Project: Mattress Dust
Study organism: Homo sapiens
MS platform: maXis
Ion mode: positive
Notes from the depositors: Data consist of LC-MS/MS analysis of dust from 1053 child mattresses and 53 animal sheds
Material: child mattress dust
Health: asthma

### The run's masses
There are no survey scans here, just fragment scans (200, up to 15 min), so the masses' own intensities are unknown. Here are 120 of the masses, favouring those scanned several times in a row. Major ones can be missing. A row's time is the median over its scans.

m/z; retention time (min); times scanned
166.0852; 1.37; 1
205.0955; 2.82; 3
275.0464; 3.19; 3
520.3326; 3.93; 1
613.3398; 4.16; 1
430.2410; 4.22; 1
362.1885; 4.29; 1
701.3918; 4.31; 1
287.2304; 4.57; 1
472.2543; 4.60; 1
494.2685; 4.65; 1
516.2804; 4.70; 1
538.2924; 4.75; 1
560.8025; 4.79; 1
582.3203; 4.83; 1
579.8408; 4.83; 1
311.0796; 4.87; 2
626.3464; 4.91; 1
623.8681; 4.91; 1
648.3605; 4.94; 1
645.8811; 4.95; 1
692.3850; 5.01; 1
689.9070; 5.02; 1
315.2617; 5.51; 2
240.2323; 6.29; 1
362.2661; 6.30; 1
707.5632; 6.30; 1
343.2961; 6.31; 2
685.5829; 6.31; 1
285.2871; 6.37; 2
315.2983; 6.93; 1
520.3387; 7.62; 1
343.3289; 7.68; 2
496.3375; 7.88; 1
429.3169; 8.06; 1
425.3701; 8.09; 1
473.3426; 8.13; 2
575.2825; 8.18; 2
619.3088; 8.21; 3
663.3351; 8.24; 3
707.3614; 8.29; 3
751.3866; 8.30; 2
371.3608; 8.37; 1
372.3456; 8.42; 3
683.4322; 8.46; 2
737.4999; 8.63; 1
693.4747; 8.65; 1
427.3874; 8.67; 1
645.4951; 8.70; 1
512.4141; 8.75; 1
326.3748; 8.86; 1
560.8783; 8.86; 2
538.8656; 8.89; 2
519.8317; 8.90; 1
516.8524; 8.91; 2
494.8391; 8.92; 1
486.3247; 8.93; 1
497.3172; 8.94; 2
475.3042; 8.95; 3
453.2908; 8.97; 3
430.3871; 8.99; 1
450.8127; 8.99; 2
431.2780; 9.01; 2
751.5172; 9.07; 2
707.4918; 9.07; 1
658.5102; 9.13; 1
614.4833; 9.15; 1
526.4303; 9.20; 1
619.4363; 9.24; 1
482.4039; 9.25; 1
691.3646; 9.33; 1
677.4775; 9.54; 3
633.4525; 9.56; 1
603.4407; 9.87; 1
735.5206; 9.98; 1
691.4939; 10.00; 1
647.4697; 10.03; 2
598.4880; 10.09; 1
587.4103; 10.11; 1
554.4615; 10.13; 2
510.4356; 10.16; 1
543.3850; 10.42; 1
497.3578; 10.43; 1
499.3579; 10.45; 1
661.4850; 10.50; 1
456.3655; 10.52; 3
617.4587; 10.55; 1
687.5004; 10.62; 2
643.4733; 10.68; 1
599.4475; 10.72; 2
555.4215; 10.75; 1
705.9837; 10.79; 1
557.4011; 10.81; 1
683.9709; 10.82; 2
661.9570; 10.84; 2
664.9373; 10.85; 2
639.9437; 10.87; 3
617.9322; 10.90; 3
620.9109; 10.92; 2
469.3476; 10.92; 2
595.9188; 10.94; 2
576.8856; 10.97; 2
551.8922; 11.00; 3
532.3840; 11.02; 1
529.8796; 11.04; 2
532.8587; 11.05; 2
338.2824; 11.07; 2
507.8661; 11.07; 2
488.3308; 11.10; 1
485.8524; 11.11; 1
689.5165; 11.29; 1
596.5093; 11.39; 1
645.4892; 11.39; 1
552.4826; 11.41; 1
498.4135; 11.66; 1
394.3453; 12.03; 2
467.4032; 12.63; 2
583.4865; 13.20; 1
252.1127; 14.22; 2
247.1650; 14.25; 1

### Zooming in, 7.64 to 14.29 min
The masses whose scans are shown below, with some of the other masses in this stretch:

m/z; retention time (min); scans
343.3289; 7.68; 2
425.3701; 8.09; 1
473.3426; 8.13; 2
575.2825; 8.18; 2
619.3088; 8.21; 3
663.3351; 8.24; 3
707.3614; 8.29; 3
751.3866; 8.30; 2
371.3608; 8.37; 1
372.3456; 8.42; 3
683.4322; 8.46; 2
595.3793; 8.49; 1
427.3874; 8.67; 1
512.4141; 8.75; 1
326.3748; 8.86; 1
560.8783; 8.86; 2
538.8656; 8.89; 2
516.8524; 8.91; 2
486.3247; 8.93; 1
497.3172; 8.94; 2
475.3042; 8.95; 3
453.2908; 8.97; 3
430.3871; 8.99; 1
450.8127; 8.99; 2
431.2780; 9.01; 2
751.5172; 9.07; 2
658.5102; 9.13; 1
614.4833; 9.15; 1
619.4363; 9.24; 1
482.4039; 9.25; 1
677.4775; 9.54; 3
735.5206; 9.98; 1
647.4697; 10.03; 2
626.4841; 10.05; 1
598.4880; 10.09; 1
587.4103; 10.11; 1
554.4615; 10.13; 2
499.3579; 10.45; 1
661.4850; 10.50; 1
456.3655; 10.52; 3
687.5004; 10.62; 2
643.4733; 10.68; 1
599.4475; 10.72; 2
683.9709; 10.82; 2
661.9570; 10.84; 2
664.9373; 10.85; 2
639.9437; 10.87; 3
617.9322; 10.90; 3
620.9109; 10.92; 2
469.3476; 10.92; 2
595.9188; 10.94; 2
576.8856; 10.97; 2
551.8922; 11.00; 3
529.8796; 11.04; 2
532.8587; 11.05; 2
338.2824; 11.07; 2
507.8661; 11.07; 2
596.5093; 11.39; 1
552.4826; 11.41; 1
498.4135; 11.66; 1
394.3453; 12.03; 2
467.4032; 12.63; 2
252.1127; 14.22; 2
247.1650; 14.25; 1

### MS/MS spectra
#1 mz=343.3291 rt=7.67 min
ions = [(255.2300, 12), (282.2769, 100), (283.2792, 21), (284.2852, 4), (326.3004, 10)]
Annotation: C20H43N2O2+; most likely C20H42N2O2 as [M+H]+. No structure assigned.
Peak formulas, by exact mass: 255.2300 = C16H31O2+ (loss of C4H12N2) | 282.2769 = C18H36NO+ (loss of C2H7NO)

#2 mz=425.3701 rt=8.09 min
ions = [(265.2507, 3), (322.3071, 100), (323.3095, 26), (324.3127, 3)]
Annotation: Tentatively CCCCCCCCC=CCCCCCCCC(=O)NCCC[N+](C)(C)CC(=O)[O-] or a related isomer (C25H48N2O3, [M+H]+).
Peak formulas, by exact mass: 322.3071 = C21H40NO+

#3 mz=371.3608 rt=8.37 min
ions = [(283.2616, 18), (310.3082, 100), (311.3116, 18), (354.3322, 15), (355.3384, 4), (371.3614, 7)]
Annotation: C22H47N2O2+; most likely C22H46N2O2 as [M+H]+. No structure assigned.
Peak formulas, by exact mass: 283.2616 = C18H35O2+ (loss of C4H12N2) | 310.3082 = C20H40NO+ (loss of C2H7NO) | 354.3322 = C22H44NO2+ (loss of NH3) | 371.3614 = C22H47N2O2+ (precursor)

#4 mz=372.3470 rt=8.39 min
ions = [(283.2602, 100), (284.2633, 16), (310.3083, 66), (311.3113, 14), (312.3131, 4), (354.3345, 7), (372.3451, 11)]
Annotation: C22H46NO3+; most likely C22H45NO3 as [M+H]+. No structure assigned.
Peak formulas, by exact mass: 283.2602 = C18H35O2+ (loss of C4H11NO) | 310.3083 = C20H40NO+ (loss of C2H6O2) | 354.3345 = C22H44NO2+ (loss of H2O) | 372.3451 = C22H46NO3+ (precursor)
Candidates for C22H46NO3 [M]+, with the chance of each: 2-hexadecanoyloxyethyl-(2-hydroxyethyl)-dimethylazanium, CCCCCCCCCCCCCCCC(=O)OCC[N+](C)(C)CCO (0.11) | not listed (0.89)

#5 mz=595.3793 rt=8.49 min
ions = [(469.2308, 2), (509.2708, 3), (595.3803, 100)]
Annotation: The ion is C33H55O9+. A better scan would help confirm this.
Peak formulas, by exact mass: 509.2708 = C27H41O9+ (loss of C6H14) | 595.3803 = C33H55O9+ (precursor)

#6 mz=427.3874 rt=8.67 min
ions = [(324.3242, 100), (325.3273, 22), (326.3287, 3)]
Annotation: Tentatively carboxymethyl-dimethyl-[3-(octadecanoylamino)propyl]azanium, CCCCCCCCCCCCCCCCCC(=O)NCCC[N+](C)(C)CC(=O)[O-] or a related isomer (C25H50N2O3, [M+H]+).
Peak formulas, by exact mass: 324.3242 = C21H42NO+

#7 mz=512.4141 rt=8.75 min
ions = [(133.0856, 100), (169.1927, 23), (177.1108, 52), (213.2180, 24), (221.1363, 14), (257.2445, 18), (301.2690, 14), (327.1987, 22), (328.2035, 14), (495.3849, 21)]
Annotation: Tentatively Dodecylheptaglycol, CCCCCCCCCCCCOCCOCCOCCOCCOCCOCCOCCO or a related isomer (C26H54O8, [M+NH4]+).
Peak formulas, by exact mass: 221.1363 = C10H21O5+ | 257.2445 = C16H33O2+ | 327.1987 = C14H31O8+ | 495.3849 = C26H55O8+ (loss of NH3)

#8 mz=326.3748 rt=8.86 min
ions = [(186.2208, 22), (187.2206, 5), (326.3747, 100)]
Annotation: [M]+ of C22H48N: Didecyl-dimethylammonium, CCCCCCCCCC[N+](C)(C)CCCCCCCCCC, or an isomer much like it.
Peak formulas, by exact mass: 186.2208 = C12H28N+ | 326.3747 = C22H48N+ (precursor)

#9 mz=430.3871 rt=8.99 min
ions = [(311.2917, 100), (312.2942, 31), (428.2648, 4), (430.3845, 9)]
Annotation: Tentatively bis(2-hydroxyethyl)-methyl-(2-octadecanoyloxyethyl)azanium, CCCCCCCCCCCCCCCCCC(=O)OCC[N+](C)(CCO)CCO or a related isomer (C25H52NO4, [M]+).
Peak formulas, by exact mass: 311.2917 = C20H39O2+ | 430.3845 = C25H52NO4+ (precursor)

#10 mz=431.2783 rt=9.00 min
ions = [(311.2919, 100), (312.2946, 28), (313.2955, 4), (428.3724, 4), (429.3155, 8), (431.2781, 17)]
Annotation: Best ion formula, uncertain: C26H39O5+. A better scan would help confirm this.

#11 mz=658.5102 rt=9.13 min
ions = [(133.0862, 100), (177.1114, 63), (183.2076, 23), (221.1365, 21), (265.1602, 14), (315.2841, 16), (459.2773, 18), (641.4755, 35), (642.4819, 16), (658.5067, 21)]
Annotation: Tentatively C13-Alcohol-10-ethoxylate, CCCCCCCCCCCCCOCCOCCOCCOCCOCCOCCOCCOCCOCCOCCO or a related isomer (C33H68O11, [M+NH4]+).
Peak formulas, by exact mass: 221.1365 = C10H21O5+ | 265.1602 = C19H21O+ | 459.2773 = C20H43O11+ | 641.4755 = C33H69O11+ (loss of NH3) | 642.4819 = C32H68NO11+ (loss of CH4) | 658.5067 = C33H72NO11+ (precursor)
Candidates for C33H68O11 [M+NH4]+, with the chance of each: C13-Alcohol-10-ethoxylate, CCCCCCCCCCCCCOCCOCCOCCOCCOCCOCCOCCOCCOCCOCCO (0.41) | CC(C)CCCCCCCCCCOCCOCCOCCOCCOCCOCCOCCOCCOCCOCCO (0.04) | not listed (0.55)

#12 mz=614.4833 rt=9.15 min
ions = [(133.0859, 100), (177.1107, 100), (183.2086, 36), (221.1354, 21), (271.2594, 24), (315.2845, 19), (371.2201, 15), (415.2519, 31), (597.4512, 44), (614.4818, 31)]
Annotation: Tentatively CCCCCCCCCCCCCOCCOCCOCCOCCOCCOCCOCCOCCOCCO or a related isomer (C31H64O10, [M+NH4]+).
Peak formulas, by exact mass: 183.2086 = C13H27+ | 415.2519 = C18H39O10+ | 597.4512 = C31H65O10+ (loss of NH3) | 614.4818 = C31H68NO10+ (precursor)
Candidates for C31H64O10 [M+NH4]+, with the chance of each: CCCCCCCCCCCCCOCCOCCOCCOCCOCCOCCOCCOCCOCCO (0.37) | CC(C)CCCCCCCCCCOCCOCCOCCOCCOCCOCCOCCOCCOCCO (0.06) | CCCCCCCCCCC(C)COCCOCCOCCOCCOCCOCCOCCOCCOCCO (0.04) | not listed (0.53)

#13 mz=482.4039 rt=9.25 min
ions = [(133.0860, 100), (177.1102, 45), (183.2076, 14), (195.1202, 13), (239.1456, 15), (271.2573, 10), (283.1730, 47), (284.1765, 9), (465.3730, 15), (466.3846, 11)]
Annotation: C25H56NO7+; most likely C25H52O7 as [M+NH4]+. No structure assigned.
Peak formulas, by exact mass: 283.1730 = C12H27O7+ | 465.3730 = C25H53O7+ (loss of NH3)
Candidates for C25H52O7 [M+NH4]+, with the chance of each: CCCCCCCCCCCCCOCCOCCOCCOCCOCCOCCO (0.24) | CCCCCCCCCCCC(C)OCCOCCOCCOCCOCCOCCO (in silico) (0.08) | not listed (0.68)

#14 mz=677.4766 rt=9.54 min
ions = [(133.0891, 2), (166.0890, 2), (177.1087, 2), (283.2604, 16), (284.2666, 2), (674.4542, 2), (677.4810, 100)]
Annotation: C34H70NaO11+; most likely C34H70O11 as [M+Na]+. No structure assigned. This ion alone may not settle the call.
Peak formulas, by exact mass: 283.2604 = C18H35O2+ | 677.4810 = C34H70NaO11+ (precursor)

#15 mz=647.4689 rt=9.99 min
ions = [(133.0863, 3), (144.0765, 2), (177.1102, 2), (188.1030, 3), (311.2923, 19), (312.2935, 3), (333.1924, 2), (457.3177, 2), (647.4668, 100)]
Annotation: C33H68NaO10+; most likely C33H68O10 as [M+Na]+. No structure assigned. A better scan would help confirm this.
Peak formulas, by exact mass: 311.2923 = C20H39O2+ | 333.1924 = C16H29O7+ | 457.3177 = C23H46NaO7+ | 647.4668 = C33H68NaO10+ (precursor)
Candidates for C33H68O10 [M+Na]+, with the chance of each: CCCCCCCCCCCCCCCOCCOCCOCCOCCOCCOCCOCCOCCOCCO (0.17) | CCCCCCCCCCCCOCC(C)OCC(C)OCC(C)OCCOCCOCCOCCOCCOCCO (0.07) | CCCCCCCCCCCCCOCCOCCOCCOCCOCCOCCOCCOCCOCCOCC (0.06) | not listed (0.70)

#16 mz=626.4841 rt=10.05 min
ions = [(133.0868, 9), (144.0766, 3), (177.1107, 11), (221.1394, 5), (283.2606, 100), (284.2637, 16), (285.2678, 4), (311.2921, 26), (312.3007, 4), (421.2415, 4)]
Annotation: Best ion formula, uncertain: C33H69O10+. The selected precursor is its M+1 isotope peak.

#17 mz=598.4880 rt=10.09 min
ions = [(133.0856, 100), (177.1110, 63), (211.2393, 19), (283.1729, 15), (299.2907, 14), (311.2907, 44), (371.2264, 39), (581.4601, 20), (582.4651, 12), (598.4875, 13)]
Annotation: Tentatively CCCCCCCCCCCCCCCOCCOCCOCCOCCOCCOCCOCCOCCO or a related isomer (C31H64O9, [M+NH4]+).
Peak formulas, by exact mass: 283.1729 = C12H27O7+ | 299.2907 = C19H39O2+ | 311.2907 = C20H39O2+ | 371.2264 = C16H35O9+ | 581.4601 = C31H65O9+ (loss of NH3) | 598.4875 = C31H68NO9+ (precursor)
Candidates for C31H64O9 [M+NH4]+, with the chance of each: CCCCCCCCCCCCCCCOCCOCCOCCOCCOCCOCCOCCOCCO (0.41) | not listed (0.59)

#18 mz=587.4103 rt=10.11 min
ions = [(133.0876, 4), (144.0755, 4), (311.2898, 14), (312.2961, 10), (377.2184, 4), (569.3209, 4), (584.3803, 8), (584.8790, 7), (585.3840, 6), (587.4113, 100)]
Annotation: The ion is C30H60NaO9+. This ion alone may not settle the call.

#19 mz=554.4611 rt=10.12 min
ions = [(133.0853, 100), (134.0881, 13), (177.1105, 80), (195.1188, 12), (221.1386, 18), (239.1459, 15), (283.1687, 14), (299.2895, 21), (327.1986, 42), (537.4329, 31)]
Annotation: Tentatively CCCCCCCCCCCCCCCOCCOCCOCCOCCOCCOCCOCCO or a related isomer (C29H60O8, [M+NH4]+).
Peak formulas, by exact mass: 195.1188 = C15H15+ | 327.1986 = C14H31O8+ | 537.4329 = C29H61O8+ (loss of NH3)

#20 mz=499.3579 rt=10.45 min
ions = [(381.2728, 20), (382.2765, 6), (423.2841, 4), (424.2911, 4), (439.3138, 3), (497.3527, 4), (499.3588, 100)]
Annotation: Best ion formula, uncertain: C26H52NaO7+. A better scan would help confirm this.

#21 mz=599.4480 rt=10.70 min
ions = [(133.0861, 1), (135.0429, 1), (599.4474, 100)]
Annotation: C32H64NaO8+; most likely C32H64O8 as [M+Na]+. No structure assigned. This ion alone may not settle the call.

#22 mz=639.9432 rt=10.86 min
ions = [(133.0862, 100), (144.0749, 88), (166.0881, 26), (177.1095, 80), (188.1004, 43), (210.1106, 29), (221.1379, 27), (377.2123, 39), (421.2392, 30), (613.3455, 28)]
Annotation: Fragments with one fitting formula: 144.0749 C5H10N3O2+.

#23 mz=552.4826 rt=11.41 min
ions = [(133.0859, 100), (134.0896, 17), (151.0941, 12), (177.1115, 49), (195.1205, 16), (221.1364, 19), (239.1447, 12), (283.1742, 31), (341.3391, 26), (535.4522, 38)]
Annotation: Tentatively CCCCCCCCCCCCCCCCCCOCCOCCOCCOCCOCCOCCO or a related isomer (C30H62O7, [M+NH4]+).
Peak formulas, by exact mass: 195.1205 = C8H19O5+ | 283.1742 = C12H27O7+ | 535.4522 = C30H63O7+ (loss of NH3)
Candidates for C30H62O7 [M+NH4]+, with the chance of each: CCCCCCCCCCCCCCCCCCOCCOCCOCCOCCOCCOCCO (0.41) | not listed (0.59)

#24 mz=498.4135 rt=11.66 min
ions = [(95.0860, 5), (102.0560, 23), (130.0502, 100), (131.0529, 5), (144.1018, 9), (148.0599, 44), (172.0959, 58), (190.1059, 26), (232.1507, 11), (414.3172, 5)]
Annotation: C29H56NO5+; most likely C29H55NO5 as [M+H]+. No structure assigned.
Peak formulas, by exact mass: 95.0860 = C7H11+ | 102.0560 = C4H8NO2+ | 130.0502 = C5H8NO3+ | 144.1018 = C7H14NO2+ | 148.0599 = C5H10NO4+ | 172.0959 = C8H14NO3+ | 190.1059 = C8H16NO4+ | 414.3172 = C23H44NO5+ (loss of C6H12)

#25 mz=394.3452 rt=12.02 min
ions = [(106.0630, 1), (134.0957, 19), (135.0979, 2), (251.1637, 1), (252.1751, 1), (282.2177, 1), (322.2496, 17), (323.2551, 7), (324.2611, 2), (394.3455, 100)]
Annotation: Tentatively DODPA, CC(C)(C)CC(C)(C)c1ccc(Nc2ccc(C(C)(C)CC(C)(C)C)cc2)cc1 (C28H43N, [M+H]+). Likely class: Benzene and substituted derivatives.
Peak formulas, by exact mass: 134.0957 = C9H12N+ | 252.1751 = C18H22N+ | 322.2496 = C23H32N+ (loss of C5H12) | 394.3455 = C28H44N+ (precursor)
Candidates for C28H43N [M+H]+, with the chance of each: DODPA, CC(C)(C)CC(C)(C)c1ccc(Nc2ccc(C(C)(C)CC(C)(C)C)cc2)cc1 (0.70) | CCCCCC(C)(C)c1ccc(Nc2ccc(C(C)(C)CCCCC)cc2)cc1 (0.12) | CCC(C)(C)C(C)(C)c1ccc(Nc2ccc(C(C)(C)C(C)(C)CC)cc2)cc1 (0.04) | not listed (0.14)

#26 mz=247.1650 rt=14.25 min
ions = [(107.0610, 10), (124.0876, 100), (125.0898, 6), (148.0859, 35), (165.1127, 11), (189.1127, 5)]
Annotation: Best ion formula, uncertain: C12H19N6+.
Peak formulas, by exact mass: 107.0610 = C6H7N2+ | 124.0876 = C6H10N3+ | 148.0859 = C8H10N3+ (loss of C4H9N3) | 165.1127 = C8H13N4+ (loss of C4H6N2) | 189.1127 = C10H13N4+ (loss of C2H6N2)

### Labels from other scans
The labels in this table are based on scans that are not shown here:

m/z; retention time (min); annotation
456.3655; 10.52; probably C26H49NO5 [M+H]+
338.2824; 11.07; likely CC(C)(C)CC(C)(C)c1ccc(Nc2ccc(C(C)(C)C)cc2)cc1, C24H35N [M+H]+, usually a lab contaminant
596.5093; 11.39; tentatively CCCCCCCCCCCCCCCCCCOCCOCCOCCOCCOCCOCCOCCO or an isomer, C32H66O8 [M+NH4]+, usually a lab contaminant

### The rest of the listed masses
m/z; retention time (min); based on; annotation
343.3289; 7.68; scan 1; probably C20H42N2O2 [M+H]+
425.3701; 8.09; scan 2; tentatively CCCCCCCCC=CCCCCCCCC(=O)NCCC[N+](C)(C)CC(=O)[O-] or an isomer, C25H48N2O3 [M+H]+, usually a lab contaminant
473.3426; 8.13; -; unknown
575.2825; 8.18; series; likely an ethoxylated polymer, in a series with steps of C2H4O
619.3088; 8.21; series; likely an ethoxylated polymer, in a series with steps of C2H4O
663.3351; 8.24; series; likely an ethoxylated polymer, in a series with steps of C2H4O
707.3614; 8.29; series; likely an ethoxylated polymer, in a series with steps of C2H4O
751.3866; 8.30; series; likely an ethoxylated polymer, in a series with steps of C2H4O
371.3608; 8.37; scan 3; probably C22H46N2O2 [M+H]+
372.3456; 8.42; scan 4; probably C22H45NO3 [M+H]+
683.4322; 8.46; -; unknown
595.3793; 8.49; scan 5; probably C33H55O9+
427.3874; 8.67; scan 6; tentatively carboxymethyl-dimethyl-[3-(octadecanoylamino)propyl]azanium or an isomer, C25H50N2O3 [M+H]+, usually a lab contaminant
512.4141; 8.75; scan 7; tentatively Dodecylheptaglycol or an isomer, C26H54O8 [M+NH4]+, usually a lab contaminant
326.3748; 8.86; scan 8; Didecyl-dimethylammonium or an isomer, C22H48N [M]+, usually a lab contaminant
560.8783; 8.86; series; likely an ethoxylated polymer, in a series with steps of C2H4O
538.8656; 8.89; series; likely an ethoxylated polymer, in a series with steps of C2H4O
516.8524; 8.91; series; likely an ethoxylated polymer, in a series with steps of C2H4O
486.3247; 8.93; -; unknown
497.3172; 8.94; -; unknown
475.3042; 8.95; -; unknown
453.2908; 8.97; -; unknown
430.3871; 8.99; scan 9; tentatively bis(2-hydroxyethyl)-methyl-(2-octadecanoyloxyethyl)azanium or an isomer, C25H52NO4 [M]+, usually a lab contaminant
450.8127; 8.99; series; likely an ethoxylated polymer, in a series with steps of C2H4O
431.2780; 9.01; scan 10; tentatively C26H39O5+
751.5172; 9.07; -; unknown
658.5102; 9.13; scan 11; tentatively C13-Alcohol-10-ethoxylate or an isomer, C33H68O11 [M+NH4]+, usually a lab contaminant
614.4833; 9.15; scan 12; tentatively CCCCCCCCCCCCCOCCOCCOCCOCCOCCOCCOCCOCCOCCO or an isomer, C31H64O10 [M+NH4]+, usually a lab contaminant
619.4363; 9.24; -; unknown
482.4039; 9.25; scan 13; probably C25H52O7 [M+NH4]+, in a PEG-type series, so probably a contaminant
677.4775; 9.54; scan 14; probably C34H70O11 [M+Na]+
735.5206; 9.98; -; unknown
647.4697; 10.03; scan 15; probably C33H68O10 [M+Na]+
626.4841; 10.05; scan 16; perhaps an isotope peak of C33H69O10+
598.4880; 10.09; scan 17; tentatively CCCCCCCCCCCCCCCOCCOCCOCCOCCOCCOCCOCCOCCO or an isomer, C31H64O9 [M+NH4]+, usually a lab contaminant
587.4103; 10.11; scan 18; probably C30H60NaO9+
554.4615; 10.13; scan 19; tentatively CCCCCCCCCCCCCCCOCCOCCOCCOCCOCCOCCOCCO or an isomer, C29H60O8 [M+NH4]+, usually a lab contaminant
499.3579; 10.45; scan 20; tentatively C26H52NaO7+
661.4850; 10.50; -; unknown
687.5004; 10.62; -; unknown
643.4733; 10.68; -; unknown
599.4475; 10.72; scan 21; probably C32H64O8 [M+Na]+
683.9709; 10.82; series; likely an ethoxylated polymer, in a series with steps of C2H4O
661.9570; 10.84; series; likely an ethoxylated polymer, in a series with steps of C2H4O
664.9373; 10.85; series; likely an ethoxylated polymer, in a series with steps of C2H4O
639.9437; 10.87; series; likely an ethoxylated polymer, in a series with steps of C2H4O
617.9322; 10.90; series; likely an ethoxylated polymer, in a series with steps of C2H4O
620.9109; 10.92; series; likely an ethoxylated polymer, in a series with steps of C2H4O
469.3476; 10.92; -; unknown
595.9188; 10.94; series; likely an ethoxylated polymer, in a series with steps of C2H4O
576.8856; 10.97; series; likely an ethoxylated polymer, in a series with steps of C2H4O
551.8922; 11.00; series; likely an ethoxylated polymer, in a series with steps of C2H4O
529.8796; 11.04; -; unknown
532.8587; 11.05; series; likely an ethoxylated polymer, in a series with steps of C2H4O
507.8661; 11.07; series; likely an ethoxylated polymer, in a series with steps of C2H4O
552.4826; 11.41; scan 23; tentatively CCCCCCCCCCCCCCCCCCOCCOCCOCCOCCOCCOCCO or an isomer, C30H62O7 [M+NH4]+, usually a lab contaminant
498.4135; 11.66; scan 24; probably C29H55NO5 [M+H]+
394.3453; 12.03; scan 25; tentatively DODPA, C28H43N [M+H]+, usually a lab contaminant
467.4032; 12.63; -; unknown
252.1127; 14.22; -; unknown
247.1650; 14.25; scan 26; tentatively C12H19N6+